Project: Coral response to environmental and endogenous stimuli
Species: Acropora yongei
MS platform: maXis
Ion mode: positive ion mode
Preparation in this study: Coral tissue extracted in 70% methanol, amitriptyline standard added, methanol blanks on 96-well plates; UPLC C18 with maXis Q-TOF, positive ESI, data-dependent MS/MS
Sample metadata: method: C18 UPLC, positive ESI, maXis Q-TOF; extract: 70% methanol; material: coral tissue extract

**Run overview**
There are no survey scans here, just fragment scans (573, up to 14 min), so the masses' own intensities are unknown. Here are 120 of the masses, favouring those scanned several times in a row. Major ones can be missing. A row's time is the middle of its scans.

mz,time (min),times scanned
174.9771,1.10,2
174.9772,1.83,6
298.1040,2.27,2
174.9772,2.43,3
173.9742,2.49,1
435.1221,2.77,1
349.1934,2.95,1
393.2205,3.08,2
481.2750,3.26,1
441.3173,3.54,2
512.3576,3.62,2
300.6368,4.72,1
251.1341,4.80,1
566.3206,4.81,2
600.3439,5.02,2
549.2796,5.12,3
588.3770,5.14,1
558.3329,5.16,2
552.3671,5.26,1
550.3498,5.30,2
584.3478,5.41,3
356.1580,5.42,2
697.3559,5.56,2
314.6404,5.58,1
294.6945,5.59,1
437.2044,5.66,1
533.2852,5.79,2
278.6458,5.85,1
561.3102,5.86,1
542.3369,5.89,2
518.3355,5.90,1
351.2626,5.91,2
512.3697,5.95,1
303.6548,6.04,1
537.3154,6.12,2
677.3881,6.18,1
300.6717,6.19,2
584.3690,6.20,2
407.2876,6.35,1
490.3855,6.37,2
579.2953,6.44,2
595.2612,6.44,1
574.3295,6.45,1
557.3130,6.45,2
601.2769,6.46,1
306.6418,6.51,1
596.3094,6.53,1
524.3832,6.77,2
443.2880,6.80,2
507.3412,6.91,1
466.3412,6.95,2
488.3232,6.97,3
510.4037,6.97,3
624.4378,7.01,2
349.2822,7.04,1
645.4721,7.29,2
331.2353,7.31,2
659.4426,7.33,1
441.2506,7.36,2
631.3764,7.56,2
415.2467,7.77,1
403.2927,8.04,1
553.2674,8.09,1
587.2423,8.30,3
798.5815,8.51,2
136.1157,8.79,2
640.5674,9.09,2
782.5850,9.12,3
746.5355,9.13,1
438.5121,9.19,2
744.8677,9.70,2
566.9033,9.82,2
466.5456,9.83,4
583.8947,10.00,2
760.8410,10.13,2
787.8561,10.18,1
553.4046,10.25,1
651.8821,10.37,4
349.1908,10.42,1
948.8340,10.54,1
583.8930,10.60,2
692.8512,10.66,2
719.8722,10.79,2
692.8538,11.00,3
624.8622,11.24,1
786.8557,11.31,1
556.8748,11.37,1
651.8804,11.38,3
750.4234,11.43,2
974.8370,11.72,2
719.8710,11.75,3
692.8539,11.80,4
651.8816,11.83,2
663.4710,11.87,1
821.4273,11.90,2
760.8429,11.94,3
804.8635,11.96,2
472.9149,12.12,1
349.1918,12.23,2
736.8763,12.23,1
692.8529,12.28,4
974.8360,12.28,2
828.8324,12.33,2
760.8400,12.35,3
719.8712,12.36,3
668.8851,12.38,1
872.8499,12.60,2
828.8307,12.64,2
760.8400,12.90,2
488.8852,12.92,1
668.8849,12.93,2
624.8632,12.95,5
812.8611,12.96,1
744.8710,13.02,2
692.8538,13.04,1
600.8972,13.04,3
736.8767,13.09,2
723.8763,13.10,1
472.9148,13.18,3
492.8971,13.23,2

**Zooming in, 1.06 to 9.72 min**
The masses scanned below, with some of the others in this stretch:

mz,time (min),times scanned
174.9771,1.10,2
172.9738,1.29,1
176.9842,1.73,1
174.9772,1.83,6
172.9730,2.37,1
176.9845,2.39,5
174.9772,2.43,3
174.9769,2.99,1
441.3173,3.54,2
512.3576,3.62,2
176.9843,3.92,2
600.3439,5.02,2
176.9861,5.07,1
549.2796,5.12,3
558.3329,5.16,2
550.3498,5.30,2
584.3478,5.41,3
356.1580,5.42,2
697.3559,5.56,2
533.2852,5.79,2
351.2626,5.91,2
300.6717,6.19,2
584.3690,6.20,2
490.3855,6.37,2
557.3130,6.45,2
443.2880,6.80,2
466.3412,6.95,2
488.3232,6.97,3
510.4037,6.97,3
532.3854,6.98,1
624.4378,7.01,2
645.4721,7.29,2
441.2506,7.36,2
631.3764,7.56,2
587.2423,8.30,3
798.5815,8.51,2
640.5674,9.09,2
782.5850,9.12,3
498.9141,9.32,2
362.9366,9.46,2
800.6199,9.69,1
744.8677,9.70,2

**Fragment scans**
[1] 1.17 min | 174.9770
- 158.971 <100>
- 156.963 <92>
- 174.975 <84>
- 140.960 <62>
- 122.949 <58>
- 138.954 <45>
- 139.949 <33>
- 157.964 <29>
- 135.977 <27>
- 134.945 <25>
Likely inorganic or metal-containing ion.

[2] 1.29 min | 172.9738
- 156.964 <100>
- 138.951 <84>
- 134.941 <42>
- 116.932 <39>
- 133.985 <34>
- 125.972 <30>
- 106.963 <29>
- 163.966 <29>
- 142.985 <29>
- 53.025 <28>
Likely inorganic or metal-containing ion. A better scan would help confirm this.

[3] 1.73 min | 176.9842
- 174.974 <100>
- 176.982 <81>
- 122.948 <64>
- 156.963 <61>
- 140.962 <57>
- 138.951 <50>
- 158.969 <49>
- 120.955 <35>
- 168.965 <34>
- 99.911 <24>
Likely inorganic or metal-containing ion.

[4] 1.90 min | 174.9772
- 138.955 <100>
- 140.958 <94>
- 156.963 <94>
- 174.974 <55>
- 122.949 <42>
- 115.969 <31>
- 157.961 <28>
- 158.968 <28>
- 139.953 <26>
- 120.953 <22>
Likely inorganic or metal-containing ion.

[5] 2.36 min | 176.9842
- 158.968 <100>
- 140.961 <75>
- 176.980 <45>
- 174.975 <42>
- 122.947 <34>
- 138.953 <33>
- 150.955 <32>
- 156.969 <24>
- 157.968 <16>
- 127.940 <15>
Likely inorganic or metal-containing ion.

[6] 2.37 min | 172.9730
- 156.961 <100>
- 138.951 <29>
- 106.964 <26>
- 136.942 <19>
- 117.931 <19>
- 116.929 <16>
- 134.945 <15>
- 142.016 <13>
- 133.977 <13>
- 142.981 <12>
Likely inorganic or metal-containing ion. A better scan would help confirm this.

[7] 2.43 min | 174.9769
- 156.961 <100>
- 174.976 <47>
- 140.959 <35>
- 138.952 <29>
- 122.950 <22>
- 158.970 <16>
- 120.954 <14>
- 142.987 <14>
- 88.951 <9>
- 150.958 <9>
Likely inorganic or metal-containing ion. A better scan would help confirm this.

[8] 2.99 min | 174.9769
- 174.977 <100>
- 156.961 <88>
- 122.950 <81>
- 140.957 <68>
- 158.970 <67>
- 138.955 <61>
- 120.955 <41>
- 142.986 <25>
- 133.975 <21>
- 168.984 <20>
Likely inorganic or metal-containing ion.

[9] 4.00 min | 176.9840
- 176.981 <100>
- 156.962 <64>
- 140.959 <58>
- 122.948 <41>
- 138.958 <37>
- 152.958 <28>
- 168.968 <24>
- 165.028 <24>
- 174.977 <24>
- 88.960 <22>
Likely inorganic or metal-containing ion. A better scan would help confirm this.

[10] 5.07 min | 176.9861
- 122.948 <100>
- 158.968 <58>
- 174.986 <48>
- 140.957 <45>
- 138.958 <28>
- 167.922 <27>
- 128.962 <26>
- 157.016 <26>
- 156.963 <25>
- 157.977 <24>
Likely inorganic or metal-containing ion. A better scan would help confirm this.

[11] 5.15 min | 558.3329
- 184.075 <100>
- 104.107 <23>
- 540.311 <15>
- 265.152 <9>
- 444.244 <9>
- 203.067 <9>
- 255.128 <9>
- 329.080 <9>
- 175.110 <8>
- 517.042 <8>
[M]+ of C27H49N3O7P; a weak lead is CCCCCCCCCCCCCCCC(=O)Nc1cc([N+](=O)[O-])ccc1OP(=O)(O)OCC[N+](C)(C)C or something close to it. A better scan would help confirm this.
Assigned peaks:
- 104.107 C5H14NO+
- 329.080 C14H18O7P+

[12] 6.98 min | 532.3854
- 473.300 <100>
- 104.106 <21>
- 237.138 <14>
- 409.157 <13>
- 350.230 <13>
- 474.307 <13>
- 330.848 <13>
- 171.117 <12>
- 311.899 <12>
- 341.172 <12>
Best ion formula, uncertain: C28H54NO8+. The call may need more than this one scan.

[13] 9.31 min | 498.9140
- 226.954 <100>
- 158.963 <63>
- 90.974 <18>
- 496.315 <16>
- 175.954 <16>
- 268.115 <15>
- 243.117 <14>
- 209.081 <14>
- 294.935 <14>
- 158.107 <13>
Likely inorganic or metal-containing ion. A better scan would help confirm this.

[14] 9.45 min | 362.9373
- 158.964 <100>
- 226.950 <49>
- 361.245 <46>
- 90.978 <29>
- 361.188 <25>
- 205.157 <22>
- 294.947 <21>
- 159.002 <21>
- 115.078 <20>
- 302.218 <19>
Likely inorganic or metal-containing ion. A better scan would help confirm this.

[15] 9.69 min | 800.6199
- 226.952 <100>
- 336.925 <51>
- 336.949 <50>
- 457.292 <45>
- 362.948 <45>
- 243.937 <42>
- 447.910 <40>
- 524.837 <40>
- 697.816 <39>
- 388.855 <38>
Best ion formula, uncertain: C45H87NO8P+. A better scan would help confirm this. Much of the strong signal is not assigned to this ion.

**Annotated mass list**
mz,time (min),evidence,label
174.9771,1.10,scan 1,probably an inorganic or metal-containing ion
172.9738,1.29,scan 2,probably an inorganic or metal-containing ion
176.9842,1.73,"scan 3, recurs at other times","probably an inorganic or metal-containing ion (perhaps background, or a peak's tail)"
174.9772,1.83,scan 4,probably an inorganic or metal-containing ion
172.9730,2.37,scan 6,probably an inorganic or metal-containing ion
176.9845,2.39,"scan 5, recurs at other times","probably an inorganic or metal-containing ion (perhaps background, or a peak's tail)"
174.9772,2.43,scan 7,probably an inorganic or metal-containing ion
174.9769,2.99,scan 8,probably an inorganic or metal-containing ion
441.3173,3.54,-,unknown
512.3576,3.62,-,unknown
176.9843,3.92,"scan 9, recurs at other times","probably an inorganic or metal-containing ion (perhaps background, or a peak's tail)"
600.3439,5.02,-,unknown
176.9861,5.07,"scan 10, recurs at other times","probably an inorganic or metal-containing ion (perhaps background, or a peak's tail)"
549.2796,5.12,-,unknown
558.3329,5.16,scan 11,"tentatively CCCCCCCCCCCCCCCC(=O)Nc1cc([N+](=O)[O-])ccc1OP(=O)(O)OCC[N+](C)(C)C or an isomer, C27H49N3O7P [M]+"
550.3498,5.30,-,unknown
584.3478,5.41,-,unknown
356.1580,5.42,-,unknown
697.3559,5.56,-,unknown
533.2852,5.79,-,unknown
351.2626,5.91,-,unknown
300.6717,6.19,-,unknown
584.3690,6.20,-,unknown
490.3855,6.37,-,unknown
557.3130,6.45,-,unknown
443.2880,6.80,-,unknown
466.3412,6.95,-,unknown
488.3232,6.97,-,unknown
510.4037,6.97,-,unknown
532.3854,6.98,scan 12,tentatively C28H54NO8+
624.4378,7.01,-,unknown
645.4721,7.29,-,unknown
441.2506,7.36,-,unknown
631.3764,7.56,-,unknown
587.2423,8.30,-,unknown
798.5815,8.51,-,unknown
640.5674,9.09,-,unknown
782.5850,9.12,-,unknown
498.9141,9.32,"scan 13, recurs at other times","probably an inorganic or metal-containing ion (perhaps background, or a peak's tail)"
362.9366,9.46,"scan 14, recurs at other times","probably an inorganic or metal-containing ion (perhaps background, or a peak's tail)"
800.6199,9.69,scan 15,tentatively C45H87NO8P+ (the spectrum may be mixed)
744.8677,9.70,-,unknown